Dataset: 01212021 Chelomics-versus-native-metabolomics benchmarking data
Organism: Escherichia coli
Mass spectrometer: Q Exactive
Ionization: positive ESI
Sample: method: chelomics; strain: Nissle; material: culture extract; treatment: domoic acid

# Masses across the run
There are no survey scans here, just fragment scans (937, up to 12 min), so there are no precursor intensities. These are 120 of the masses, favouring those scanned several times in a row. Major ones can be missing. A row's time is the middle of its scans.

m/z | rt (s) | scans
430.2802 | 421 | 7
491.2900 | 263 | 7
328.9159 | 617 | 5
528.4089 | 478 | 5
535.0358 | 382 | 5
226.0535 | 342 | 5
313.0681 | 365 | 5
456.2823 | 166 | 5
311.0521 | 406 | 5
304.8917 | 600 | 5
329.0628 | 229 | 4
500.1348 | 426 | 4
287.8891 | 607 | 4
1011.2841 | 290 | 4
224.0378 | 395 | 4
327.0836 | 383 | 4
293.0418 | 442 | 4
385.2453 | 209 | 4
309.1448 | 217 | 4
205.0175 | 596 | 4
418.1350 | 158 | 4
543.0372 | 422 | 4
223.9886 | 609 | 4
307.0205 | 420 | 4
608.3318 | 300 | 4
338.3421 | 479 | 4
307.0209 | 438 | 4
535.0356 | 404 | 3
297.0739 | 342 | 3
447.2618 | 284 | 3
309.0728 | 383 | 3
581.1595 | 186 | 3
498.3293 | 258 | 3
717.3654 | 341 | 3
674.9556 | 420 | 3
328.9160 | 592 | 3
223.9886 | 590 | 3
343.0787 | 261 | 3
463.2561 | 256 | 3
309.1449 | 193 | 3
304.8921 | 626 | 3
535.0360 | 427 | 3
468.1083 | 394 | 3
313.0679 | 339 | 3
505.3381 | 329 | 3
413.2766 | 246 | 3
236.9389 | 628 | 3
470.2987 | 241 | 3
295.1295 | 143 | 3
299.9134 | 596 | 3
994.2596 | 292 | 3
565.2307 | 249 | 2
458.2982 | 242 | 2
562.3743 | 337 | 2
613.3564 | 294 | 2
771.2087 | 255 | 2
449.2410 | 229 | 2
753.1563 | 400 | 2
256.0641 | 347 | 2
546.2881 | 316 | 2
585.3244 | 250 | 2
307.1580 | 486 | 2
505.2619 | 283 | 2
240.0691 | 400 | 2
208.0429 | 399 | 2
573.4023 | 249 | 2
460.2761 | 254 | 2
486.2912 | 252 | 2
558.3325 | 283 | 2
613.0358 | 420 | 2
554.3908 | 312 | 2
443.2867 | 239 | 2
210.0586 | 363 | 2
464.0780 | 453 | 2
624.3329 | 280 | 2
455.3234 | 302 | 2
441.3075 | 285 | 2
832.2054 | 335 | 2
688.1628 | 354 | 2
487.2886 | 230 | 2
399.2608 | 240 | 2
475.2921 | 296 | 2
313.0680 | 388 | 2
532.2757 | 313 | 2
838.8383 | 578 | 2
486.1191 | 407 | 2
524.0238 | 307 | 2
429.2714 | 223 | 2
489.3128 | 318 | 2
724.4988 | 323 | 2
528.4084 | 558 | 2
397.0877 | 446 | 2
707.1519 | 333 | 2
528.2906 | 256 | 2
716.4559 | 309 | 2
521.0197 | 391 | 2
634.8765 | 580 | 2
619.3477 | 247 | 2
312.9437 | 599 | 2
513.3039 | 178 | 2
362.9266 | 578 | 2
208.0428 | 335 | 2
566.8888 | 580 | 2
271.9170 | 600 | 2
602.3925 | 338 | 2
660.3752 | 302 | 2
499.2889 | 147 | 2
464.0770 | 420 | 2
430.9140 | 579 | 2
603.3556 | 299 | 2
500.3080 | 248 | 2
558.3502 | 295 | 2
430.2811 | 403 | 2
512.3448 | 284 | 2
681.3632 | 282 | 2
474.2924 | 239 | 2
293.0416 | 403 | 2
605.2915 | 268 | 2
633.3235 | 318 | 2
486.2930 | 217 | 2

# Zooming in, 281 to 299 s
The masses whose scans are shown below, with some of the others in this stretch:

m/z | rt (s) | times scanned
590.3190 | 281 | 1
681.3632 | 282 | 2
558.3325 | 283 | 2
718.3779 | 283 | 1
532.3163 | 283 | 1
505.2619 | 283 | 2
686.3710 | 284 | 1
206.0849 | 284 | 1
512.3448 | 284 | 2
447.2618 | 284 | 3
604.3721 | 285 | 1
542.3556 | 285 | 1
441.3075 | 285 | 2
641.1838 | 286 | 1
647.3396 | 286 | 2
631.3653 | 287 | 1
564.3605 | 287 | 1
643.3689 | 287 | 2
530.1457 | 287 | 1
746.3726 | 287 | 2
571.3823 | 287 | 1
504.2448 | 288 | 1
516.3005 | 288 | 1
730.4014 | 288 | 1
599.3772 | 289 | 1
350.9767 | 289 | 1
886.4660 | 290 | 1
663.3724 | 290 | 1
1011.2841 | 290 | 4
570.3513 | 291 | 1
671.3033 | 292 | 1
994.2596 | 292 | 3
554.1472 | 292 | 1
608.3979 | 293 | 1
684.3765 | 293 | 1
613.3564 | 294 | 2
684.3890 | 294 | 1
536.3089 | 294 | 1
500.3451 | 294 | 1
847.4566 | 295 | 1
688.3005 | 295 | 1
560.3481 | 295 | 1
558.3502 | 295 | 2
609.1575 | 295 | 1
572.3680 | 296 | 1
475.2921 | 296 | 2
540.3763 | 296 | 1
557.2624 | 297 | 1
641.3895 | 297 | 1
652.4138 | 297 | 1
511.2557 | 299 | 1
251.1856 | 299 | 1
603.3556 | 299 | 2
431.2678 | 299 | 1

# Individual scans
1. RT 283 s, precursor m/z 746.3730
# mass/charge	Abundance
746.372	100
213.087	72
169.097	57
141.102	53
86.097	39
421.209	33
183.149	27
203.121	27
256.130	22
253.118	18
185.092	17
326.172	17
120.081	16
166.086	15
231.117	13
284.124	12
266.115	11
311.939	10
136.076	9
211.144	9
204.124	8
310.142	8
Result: Best ion formula, uncertain: C35H52N7O11+. Estimated probability 0.56.
Peak assignments: 86.097 = C5H12N+; 120.081 = C8H10N+; 136.076 = C8H10NO+; 141.102 = C7H13N2O+; 166.086 = C9H12NO2+; 169.097 = C8H13N2O2+; 183.149 = C10H19N2O+; 185.092 = C8H13N2O3+; 211.144 = C11H19N2O2+; 213.087 = C9H13N2O4+; 231.117 = C18H15+; 253.118 = C12H17N2O4+; 284.124 = C12H18N3O5+; 310.142 = C15H16N7O+; 746.372 = precursor

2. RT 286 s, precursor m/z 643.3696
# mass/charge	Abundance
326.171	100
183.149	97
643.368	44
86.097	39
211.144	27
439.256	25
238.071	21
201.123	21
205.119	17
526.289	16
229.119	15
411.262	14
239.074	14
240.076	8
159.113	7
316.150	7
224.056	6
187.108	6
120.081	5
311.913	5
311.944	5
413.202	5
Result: Ion C29H51N6O10+, likely [M+H]+ of C29H50N6O10; structure open. Estimated probability 0.81.
Peak assignments: 86.097 = C5H12N+; 120.081 = C8H10N+; 159.113 = C7H15N2O2+; 183.149 = C10H19N2O+; 187.108 = C8H15N2O3+; 201.123 = C9H17N2O3+; 205.119 = C8H17N2O4+; 211.144 = C11H19N2O2+; 224.056 = C10H10NO5+; 229.119 = C10H17N2O4+; 238.071 = C11H12NO5+; 316.150 = C13H22N3O6+; 326.171 = C15H24N3O5+; 413.202 = C18H29N4O7+; 526.289 = C24H40N5O8+; 643.368 = precursor

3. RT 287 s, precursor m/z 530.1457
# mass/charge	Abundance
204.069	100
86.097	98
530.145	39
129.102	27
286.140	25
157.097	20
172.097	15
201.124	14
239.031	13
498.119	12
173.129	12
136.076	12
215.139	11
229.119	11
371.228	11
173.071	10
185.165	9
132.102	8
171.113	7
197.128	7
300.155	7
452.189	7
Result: Losses from the precursor: CH4O to 498.119. Fragments with one fitting formula: 173.129 C8H17N2O2+, 172.097 C8H14NO3+, 157.097 C7H13N2O2+, 136.076 C8H10NO+, 132.102 C6H14NO2+, 129.102 C6H13N2O+, 86.097 C5H12N+. Often a marker: 86.097 (leucine or isoleucine immonium); isomers are possible. Candidate ion formulas, none certain: C21H28N3O11S+ 0.09.

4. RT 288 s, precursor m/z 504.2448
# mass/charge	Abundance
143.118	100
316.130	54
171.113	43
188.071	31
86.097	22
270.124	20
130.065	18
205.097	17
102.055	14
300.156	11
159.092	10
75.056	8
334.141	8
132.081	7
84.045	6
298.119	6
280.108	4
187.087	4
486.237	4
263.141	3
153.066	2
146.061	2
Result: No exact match. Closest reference: Neogen, CCC(C)C(N)C(=O)NC(CCC(=O)O)C(=O)NC(Cc1c[nH]c2ccccc12)C(=O)O ([M+H]+ 447.2238), shifted by +57.0215 (+C2H3NO). Likely C24H33N5O7, observed as [M+H]+. Treat the relationship as a lead only.
Peak assignments: 84.045 = C4H6NO+; 86.097 = C5H12N+; 102.055 = C4H8NO2+; 130.065 = C9H8N+; 132.081 = C9H10N+; 143.118 = C7H15N2O+; 146.061 = C9H8NO+; 153.066 = C7H9N2O2+; 159.092 = C10H11N2+; 187.087 = C11H11N2O+; 188.071 = C11H10NO2+; 205.097 = C11H13N2O2+; 270.124 = C15H16N3O2+; 280.108 = C16H14N3O2+; 298.119 = C16H16N3O3+; 300.156 = C13H22N3O5+; 316.130 = C16H18N3O4+

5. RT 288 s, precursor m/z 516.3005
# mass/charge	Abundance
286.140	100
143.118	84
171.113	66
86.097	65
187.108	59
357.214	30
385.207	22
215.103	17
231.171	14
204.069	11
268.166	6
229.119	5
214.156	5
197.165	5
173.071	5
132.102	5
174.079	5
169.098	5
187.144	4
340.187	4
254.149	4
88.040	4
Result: Fragments with one fitting formula: 171.113 C8H15N2O2+, 143.118 C7H15N2O+, 86.097 C5H12N+. Often a marker: 86.097 (leucine or isoleucine immonium); isomers are possible. Candidate ion formulas, none certain: C21H43N5NaO8+ 0.10.

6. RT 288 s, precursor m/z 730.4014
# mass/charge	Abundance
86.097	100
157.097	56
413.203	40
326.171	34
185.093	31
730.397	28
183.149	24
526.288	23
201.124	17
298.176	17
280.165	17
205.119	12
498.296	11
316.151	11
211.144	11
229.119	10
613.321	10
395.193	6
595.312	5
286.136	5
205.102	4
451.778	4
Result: Fragments with one fitting formula: 157.097 C7H13N2O2+, 86.097 C5H12N+. Often a marker: 86.097 (leucine or isoleucine immonium); isomers are possible.

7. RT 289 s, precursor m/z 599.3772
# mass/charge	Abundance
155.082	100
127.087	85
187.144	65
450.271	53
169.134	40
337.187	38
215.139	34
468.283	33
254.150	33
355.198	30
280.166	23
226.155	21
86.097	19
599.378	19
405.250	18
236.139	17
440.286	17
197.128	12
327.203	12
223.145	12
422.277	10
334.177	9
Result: Ion C28H51N6O8+, likely [M+H]+ of C28H50N6O8; structure open. Estimated probability 0.97. Likely class: Polypeptides.
Peak assignments: 86.097 = C5H12N+; 127.087 = C6H11N2O+; 155.082 = C7H11N2O2+; 169.134 = C9H17N2O+; 187.144 = C9H19N2O2+; 197.128 = C10H17N2O2+; 215.139 = C10H19N2O3+; 223.145 = C12H19N2O2+; 226.155 = C11H20N3O2+; 236.139 = C12H18N3O2+; 254.150 = C12H20N3O3+; 280.166 = C14H22N3O3+; 334.177 = C17H24N3O4+; 355.198 = C16H27N4O5+; 440.286 = C21H38N5O5+; 450.271 = C22H36N5O5+; 468.283 = C22H38N5O6+; 599.378 = precursor

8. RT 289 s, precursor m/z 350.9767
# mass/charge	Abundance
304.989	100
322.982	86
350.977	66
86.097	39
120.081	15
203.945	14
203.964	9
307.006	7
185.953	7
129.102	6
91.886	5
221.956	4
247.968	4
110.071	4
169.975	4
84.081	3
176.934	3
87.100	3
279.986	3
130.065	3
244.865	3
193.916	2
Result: Losses from the precursor: CO to 322.982. Fragments with one fitting formula: 129.102 C6H13N2O+, 120.081 C8H10N+, 86.097 C5H12N+. Often a marker: 120.081 (phenylalanine immonium), 86.097 (leucine or isoleucine immonium); isomers are possible.

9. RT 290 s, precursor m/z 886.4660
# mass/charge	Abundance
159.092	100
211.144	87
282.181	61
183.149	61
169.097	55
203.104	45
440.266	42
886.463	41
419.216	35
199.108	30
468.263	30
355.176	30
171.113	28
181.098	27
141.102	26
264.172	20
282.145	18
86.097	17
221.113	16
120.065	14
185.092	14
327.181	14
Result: Ion C42H64N9O12+, likely [M+H]+ of C42H63N9O12; structure open. Estimated probability 0.74.
Peak assignments: 86.097 = C5H12N+; 120.065 = C4H10NO3+; 141.102 = C7H13N2O+; 159.092 = C10H11N2+; 169.097 = C8H13N2O2+; 171.113 = C8H15N2O2+; 181.098 = C9H13N2O2+; 183.149 = C10H19N2O+; 185.092 = C8H13N2O3+; 199.108 = C9H15N2O3+; 211.144 = C11H19N2O2+; 221.113 = C8H17N2O5+; 264.172 = C14H22N3O2+; 282.145 = C13H20N3O4+; 282.181 = C14H24N3O3+; 419.216 = C18H27N8O4+; 886.463 = precursor

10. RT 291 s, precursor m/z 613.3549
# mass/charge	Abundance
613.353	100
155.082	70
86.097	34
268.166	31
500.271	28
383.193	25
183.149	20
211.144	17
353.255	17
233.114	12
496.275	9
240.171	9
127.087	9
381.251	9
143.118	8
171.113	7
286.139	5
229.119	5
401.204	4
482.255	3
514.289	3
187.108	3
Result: Ion C28H49N6O9+, likely [M+H]+ of C28H48N6O9; structure open. Estimated probability 0.82.
Peak assignments: 86.097 = C5H12N+; 127.087 = C6H11N2O+; 143.118 = C7H15N2O+; 155.082 = C7H11N2O2+; 171.113 = C8H15N2O2+; 183.149 = C10H19N2O+; 187.108 = C8H15N2O3+; 211.144 = C11H19N2O2+; 229.119 = C10H17N2O4+; 233.114 = C9H17N2O5+; 240.171 = C12H22N3O2+; 268.166 = C13H22N3O3+; 286.139 = C12H20N3O5+; 381.251 = C19H33N4O4+; 383.193 = C17H27N4O6+; 401.204 = C17H29N4O7+; 500.271 = C22H38N5O8+; 514.289 = C23H40N5O8+; 613.353 = precursor

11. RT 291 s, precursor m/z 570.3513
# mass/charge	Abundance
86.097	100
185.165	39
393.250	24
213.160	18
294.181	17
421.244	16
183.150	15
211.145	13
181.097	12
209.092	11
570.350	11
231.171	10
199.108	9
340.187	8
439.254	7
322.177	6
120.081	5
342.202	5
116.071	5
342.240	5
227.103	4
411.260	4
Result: Best ion formula, uncertain: C27H48N5O8+. The call may need more than this one scan. Estimated probability 0.70.
Peak assignments: 86.097 = C5H12N+; 116.071 = C5H10NO2+; 120.081 = C8H10N+; 181.097 = C9H13N2O2+; 183.150 = C10H19N2O+; 185.165 = C10H21N2O+; 199.108 = C9H15N2O3+; 209.092 = C10H13N2O3+; 211.145 = C11H19N2O2+; 213.160 = C11H21N2O2+; 227.103 = C10H15N2O4+; 231.171 = C11H23N2O3+; 294.181 = C15H24N3O3+; 322.177 = C16H24N3O4+; 340.187 = C16H26N3O5+; 342.202 = C16H28N3O5+; 342.240 = C17H32N3O4+; 411.260 = C20H35N4O5+; 421.244 = C21H33N4O5+; 439.254 = C21H35N4O6+; 570.350 = precursor

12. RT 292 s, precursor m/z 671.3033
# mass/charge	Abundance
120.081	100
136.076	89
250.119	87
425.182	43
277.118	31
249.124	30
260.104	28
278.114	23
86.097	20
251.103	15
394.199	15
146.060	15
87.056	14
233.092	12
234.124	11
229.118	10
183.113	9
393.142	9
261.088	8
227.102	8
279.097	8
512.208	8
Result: Ion C32H43N6O10+, likely [M+H]+ of C32H42N6O10; structure open. Estimated probability 0.85.
Peak assignments: 86.097 = C5H12N+; 87.056 = C3H7N2O+; 120.081 = C8H10N+; 136.076 = C8H10NO+; 146.060 = C9H8NO+; 183.113 = C9H15N2O2+; 227.102 = C10H15N2O4+; 229.118 = C10H17N2O4+; 233.092 = C12H13N2O3+; 234.124 = C12H16N3O2+; 249.124 = C13H17N2O3+; 250.119 = C12H16N3O3+; 251.103 = C12H15N2O4+; 260.104 = C13H14N3O3+; 277.118 = C14H17N2O4+; 278.114 = C13H16N3O4+; 279.097 = C13H15N2O5+; 394.199 = C19H28N3O6+
Chance of each structure for C32H42N6O10 [M+H]+: CC(C)C(NC(=O)C(CCC(=O)O)NC(=O)C(Cc1ccccc1)NC(=O)C(Cc1ccc(O)cc1)NC(=O)C(N)CC(N)=O)C(=O)O (in silico) (0.17); something else (0.83)

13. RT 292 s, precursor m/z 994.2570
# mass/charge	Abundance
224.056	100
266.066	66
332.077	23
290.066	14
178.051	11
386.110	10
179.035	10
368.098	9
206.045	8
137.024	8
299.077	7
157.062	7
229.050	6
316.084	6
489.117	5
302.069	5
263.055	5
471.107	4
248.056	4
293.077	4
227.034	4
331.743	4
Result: Tentatively diglucosyl-enterobactin, O=C(NC1COC(=O)C(NC(=O)c2cc(C3OC(CO)C(O)C(O)C3O)cc(O)c2O)COC(=O)C(NC(=O)c2cc(C3OC(CO)C(O)C(O)C3O)cc(O)c2O)COC1=O)c1cccc(O)c1O or a related isomer (C42H47N3O25, [M+H]+). Estimated probability 0.51.
Peak assignments: 137.024 = C7H5O3+; 157.062 = C6H9N2O3+; 178.051 = C9H8NO3+; 179.035 = C9H7O4+; 206.045 = C10H8NO4+; 224.056 = C10H10NO5+; 229.050 = C13H9O4+; 263.055 = C13H11O6+; 266.066 = C12H12NO6+; 290.066 = C14H12NO6+; 299.077 = C13H15O8+; 332.077 = C16H14NO7+; 368.098 = C16H18NO9+
Chance of each structure for C42H47N3O25 [M+H]+: diglucosyl-enterobactin, O=C(NC1COC(=O)C(NC(=O)c2cc(C3OC(CO)C(O)C(O)C3O)cc(O)c2O)COC(=O)C(NC(=O)c2cc(C3OC(CO)C(O)C(O)C3O)cc(O)c2O)COC1=O)c1cccc(O)c1O (0.21); something else (0.79)

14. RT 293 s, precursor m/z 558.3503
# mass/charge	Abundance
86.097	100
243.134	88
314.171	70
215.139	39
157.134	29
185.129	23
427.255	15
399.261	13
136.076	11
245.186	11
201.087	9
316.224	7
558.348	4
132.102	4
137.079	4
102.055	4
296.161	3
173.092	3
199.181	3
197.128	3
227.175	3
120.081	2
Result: Ion C26H48N5O8+, likely [M+H]+ of C26H47N5O8; structure open. Estimated probability 0.99.
Peak assignments: 86.097 = C5H12N+; 136.076 = C8H10NO+; 157.134 = C8H17N2O+; 185.129 = C9H17N2O2+; 201.087 = C8H13N2O4+; 215.139 = C10H19N2O3+; 243.134 = C11H19N2O4+; 245.186 = C12H25N2O3+; 314.171 = C14H24N3O5+; 316.224 = C15H30N3O4+; 399.261 = C19H35N4O5+; 427.255 = C20H35N4O6+; 558.348 = precursor

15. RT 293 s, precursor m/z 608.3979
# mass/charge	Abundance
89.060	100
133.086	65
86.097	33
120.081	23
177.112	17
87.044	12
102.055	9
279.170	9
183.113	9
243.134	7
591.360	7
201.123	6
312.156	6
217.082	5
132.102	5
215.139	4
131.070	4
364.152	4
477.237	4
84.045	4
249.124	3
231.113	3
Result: Fragments with one fitting formula: 133.086 C6H13O3+, 120.081 C8H10N+, 102.055 C4H8NO2+, 89.060 C4H9O2+, 87.044 C4H7O2+, 86.097 C5H12N+. Often a marker: 133.086 (polyethylene glycol unit), 120.081 (phenylalanine immonium), 89.060 (polyethylene glycol unit); isomers are possible.

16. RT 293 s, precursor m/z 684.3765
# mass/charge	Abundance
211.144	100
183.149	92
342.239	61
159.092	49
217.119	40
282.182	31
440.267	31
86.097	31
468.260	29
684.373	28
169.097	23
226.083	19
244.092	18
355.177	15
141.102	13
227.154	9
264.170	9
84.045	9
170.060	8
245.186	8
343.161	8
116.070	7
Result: Fragments with one fitting formula: 169.097 C8H13N2O2+, 159.092 C10H11N2+, 141.102 C7H13N2O+, 116.070 C5H10NO2+, 86.097 C5H12N+, 84.045 C4H6NO+. Often a marker: 159.092 (tryptophan immonium), 86.097 (leucine or isoleucine immonium); isomers are possible.

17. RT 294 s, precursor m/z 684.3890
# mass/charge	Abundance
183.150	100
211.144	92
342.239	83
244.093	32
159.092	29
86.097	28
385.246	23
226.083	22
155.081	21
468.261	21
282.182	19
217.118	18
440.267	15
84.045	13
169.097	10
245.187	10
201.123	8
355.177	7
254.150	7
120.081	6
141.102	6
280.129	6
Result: Fragments with one fitting formula: 169.097 C8H13N2O2+, 159.092 C10H11N2+, 120.081 C8H10N+, 86.097 C5H12N+, 84.045 C4H6NO+. Often a marker: 159.092 (tryptophan immonium), 86.097 (leucine or isoleucine immonium); isomers are possible.

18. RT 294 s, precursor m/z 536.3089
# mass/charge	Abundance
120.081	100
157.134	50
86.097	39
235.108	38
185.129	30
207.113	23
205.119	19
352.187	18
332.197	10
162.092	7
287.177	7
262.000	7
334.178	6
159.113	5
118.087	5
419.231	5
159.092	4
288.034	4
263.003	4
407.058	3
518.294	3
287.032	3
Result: Ion C26H42N5O7+, likely [M+H]+ of C26H41N5O7; structure open. Estimated probability 0.99. Likely class: Polypeptides.
Peak assignments: 86.097 = C5H12N+; 118.087 = C5H12NO2+; 120.081 = C8H10N+; 157.134 = C8H17N2O+; 159.113 = C7H15N2O2+; 162.092 = C10H12NO+; 185.129 = C9H17N2O2+; 205.119 = C8H17N2O4+; 207.113 = C11H15N2O2+; 235.108 = C12H15N2O3+; 287.177 = C17H23N2O2+; 332.197 = C18H26N3O3+; 352.187 = C17H26N3O5+

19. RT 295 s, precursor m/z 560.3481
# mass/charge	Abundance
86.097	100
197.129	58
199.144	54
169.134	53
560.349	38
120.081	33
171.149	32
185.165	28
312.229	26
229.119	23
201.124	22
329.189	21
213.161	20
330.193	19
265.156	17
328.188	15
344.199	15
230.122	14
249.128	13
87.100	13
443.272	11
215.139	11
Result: Ion C26H48N5O8+, likely [M+H]+ of C26H47N5O8; structure open. What was isolated is the M+2 isotope of that ion. Estimated probability 0.71.

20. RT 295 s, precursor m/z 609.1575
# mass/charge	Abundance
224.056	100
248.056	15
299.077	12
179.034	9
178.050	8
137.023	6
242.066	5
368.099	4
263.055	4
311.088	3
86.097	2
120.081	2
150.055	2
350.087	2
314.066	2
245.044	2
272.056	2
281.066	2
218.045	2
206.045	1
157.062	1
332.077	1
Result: Ion C26H29N2O15+, likely [M+H]+ of C26H28N2O15; structure open. Estimated probability 0.90.
Peak assignments: 137.023 = C7H5O3+; 178.050 = C9H8NO3+; 179.034 = C9H7O4+; 224.056 = C10H10NO5+; 242.066 = C10H12NO6+; 248.056 = C12H10NO5+; 299.077 = C13H15O8+; 368.099 = C16H18NO9+
Chance of each structure: O=C(NC1COC(=O)C(NC(=O)c2cc(C3OC(CO)C(O)C(O)C3O)cc(O)c2O)COC1=O)c1cccc(O)c1O as [M+H]+ (in silico) (0.09); O=C(NC(COC(=O)C(CO)NC(=O)c1cc(C2OC(CO)C(O)C(O)C2O)cc(O)c1O)C(=O)O)c1cccc(O)c1O as [M+H-H2O]+ (0.08); O=C(NC(COC(=O)C(CO)NC(=O)c1cccc(O)c1O)C(=O)O)c1cc(C2OC(CO)C(O)C(O)C2O)cc(O)c1O as [M+H-H2O]+ (0.04); something else (0.79)

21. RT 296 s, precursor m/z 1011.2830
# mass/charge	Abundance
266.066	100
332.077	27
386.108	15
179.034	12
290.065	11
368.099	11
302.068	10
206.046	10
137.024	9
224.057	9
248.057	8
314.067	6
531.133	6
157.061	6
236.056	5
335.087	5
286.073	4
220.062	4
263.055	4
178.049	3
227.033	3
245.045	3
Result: Elutes with scan 13, and the two masses fit one molecule, C42H47N3O25, as [M+H]+ there and [M+NH4]+ here. The ion is then C42H51N4O25+.
Peak assignments: 137.024 = C7H5O3+; 157.061 = C6H9N2O3+; 179.034 = C9H7O4+; 236.056 = C11H10NO5+; 266.066 = C12H12NO6+; 290.065 = C12H10N4O5+•; 302.068 = C18H10N2O3+•; 314.067 = C16H12NO6+; 332.077 = C16H14NO7+; 335.087 = C15H15N2O7+; 368.099 = C16H18NO9+; 386.108 = C16H20NO10+
Chance of each structure for C42H47N3O25 [M+NH4]+: diglucosyl-enterobactin, O=C(NC1COC(=O)C(NC(=O)c2cc(C3OC(CO)C(O)C(O)C3O)cc(O)c2O)COC(=O)C(NC(=O)c2cc(C3OC(CO)C(O)C(O)C3O)cc(O)c2O)COC1=O)c1cccc(O)c1O (0.37); something else (0.63)

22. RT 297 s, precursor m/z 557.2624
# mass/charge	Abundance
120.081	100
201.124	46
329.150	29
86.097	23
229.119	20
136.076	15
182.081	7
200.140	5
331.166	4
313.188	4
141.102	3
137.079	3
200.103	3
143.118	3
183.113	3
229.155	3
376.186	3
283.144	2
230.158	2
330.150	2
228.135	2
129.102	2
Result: Ion C28H37N4O8+, likely [M+H]+ of C28H36N4O8; structure open. Estimated probability 0.84.
Peak assignments: 86.097 = C5H12N+; 120.081 = C8H10N+; 136.076 = C8H10NO+; 182.081 = C9H12NO3+; 200.140 = C9H18N3O2+; 201.124 = C9H17N2O3+; 229.119 = C10H17N2O4+; 329.150 = C18H21N2O4+; 331.166 = C18H23N2O4+

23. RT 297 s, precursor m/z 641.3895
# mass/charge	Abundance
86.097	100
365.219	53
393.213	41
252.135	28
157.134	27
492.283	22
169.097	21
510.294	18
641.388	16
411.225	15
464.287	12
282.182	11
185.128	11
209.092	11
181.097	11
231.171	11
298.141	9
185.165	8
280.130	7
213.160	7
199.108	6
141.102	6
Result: Fragments with one fitting formula: 169.097 C8H13N2O2+, 157.134 C8H17N2O+, 141.102 C7H13N2O+, 86.097 C5H12N+. Often a marker: 86.097 (leucine or isoleucine immonium); isomers are possible.

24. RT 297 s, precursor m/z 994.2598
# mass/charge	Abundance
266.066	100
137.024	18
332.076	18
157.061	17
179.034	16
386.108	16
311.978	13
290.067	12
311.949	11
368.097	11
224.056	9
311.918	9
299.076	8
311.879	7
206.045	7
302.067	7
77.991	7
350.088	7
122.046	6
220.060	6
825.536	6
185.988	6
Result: Tentatively diglucosyl-enterobactin, O=C(NC1COC(=O)C(NC(=O)c2cc(C3OC(CO)C(O)C(O)C3O)cc(O)c2O)COC(=O)C(NC(=O)c2cc(C3OC(CO)C(O)C(O)C3O)cc(O)c2O)COC1=O)c1cccc(O)c1O or a related isomer (C42H47N3O25, [M+H]+). Estimated probability 0.51.
Peak assignments: 122.046 = C3H8NO4+; 137.024 = C7H5O3+; 157.061 = C6H9N2O3+; 179.034 = C9H7O4+; 206.045 = C10H8NO4+; 220.060 = C11H10NO4+; 224.056 = C10H10NO5+; 266.066 = C12H12NO6+; 290.067 = C14H12NO6+; 299.076 = C13H15O8+; 302.067 = C15H12NO6+; 332.076 = C16H14NO7+; 350.088 = C16H16NO8+; 368.097 = C16H18NO9+; 386.108 = C16H20NO10+
Chance of each structure for C42H47N3O25 [M+H]+: diglucosyl-enterobactin, O=C(NC1COC(=O)C(NC(=O)c2cc(C3OC(CO)C(O)C(O)C3O)cc(O)c2O)COC(=O)C(NC(=O)c2cc(C3OC(CO)C(O)C(O)C3O)cc(O)c2O)COC1=O)c1cccc(O)c1O (0.13); something else (0.87)

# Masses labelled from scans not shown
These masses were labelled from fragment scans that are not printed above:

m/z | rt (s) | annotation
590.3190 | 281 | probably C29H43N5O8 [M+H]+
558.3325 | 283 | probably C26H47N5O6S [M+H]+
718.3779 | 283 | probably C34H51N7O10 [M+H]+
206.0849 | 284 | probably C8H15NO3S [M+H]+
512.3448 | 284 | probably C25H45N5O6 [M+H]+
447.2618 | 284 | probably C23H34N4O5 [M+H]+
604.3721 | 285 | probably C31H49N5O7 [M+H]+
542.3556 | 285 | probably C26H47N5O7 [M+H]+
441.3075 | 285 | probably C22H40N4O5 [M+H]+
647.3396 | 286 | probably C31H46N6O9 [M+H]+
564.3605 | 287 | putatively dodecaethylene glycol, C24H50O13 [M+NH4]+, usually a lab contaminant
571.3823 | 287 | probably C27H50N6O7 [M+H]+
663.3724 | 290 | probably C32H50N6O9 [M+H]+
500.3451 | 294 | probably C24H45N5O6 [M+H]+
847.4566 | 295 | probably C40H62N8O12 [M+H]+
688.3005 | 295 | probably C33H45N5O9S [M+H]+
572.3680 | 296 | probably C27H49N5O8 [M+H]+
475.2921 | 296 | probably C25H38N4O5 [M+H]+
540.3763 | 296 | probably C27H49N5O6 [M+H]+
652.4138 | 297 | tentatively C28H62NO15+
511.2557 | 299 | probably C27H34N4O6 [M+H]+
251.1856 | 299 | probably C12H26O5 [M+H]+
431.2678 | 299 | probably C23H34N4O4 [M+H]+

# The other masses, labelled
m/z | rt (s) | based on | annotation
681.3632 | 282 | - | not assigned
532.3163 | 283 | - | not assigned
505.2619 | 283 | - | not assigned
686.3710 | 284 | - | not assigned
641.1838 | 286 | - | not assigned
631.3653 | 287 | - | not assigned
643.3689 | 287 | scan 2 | probably C29H50N6O10 [M+H]+
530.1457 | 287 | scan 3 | not assigned
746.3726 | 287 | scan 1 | tentatively C35H52N7O11+
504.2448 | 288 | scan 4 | probably C24H33N5O7 [M+H]+
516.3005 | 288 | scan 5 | not assigned
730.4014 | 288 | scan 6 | not assigned
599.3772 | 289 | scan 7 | probably C28H50N6O8 [M+H]+
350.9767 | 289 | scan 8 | not assigned
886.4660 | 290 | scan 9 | probably C42H63N9O12 [M+H]+
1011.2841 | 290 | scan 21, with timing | probably [M+NH4]+ of the molecule that gives 994.2596 (tentatively diglucosyl-enterobactin or an isomer)
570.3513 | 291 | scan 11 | tentatively C27H48N5O8+
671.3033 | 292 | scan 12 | probably C32H42N6O10 [M+H]+
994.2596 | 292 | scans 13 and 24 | tentatively diglucosyl-enterobactin or an isomer, C42H47N3O25 [M+H]+
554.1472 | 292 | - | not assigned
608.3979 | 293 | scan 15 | not assigned
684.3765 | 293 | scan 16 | not assigned
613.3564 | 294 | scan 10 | probably C28H48N6O9 [M+H]+
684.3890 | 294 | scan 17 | not assigned
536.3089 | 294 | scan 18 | probably C26H41N5O7 [M+H]+
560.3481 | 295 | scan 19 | perhaps an isotope peak of C26H48N5O8+
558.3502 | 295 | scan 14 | probably C26H47N5O8 [M+H]+
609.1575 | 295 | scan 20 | probably C26H28N2O15 [M+H]+
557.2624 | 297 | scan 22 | probably C28H36N4O8 [M+H]+
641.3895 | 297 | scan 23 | not assigned
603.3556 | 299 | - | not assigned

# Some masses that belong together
- At 292 s, 2 masses probably come from one molecule, tentatively diglucosyl-enterobactin or an isomer (C42H47N3O25): 994.2596 [M+H]+ and 1011.2841 [M+NH4]+.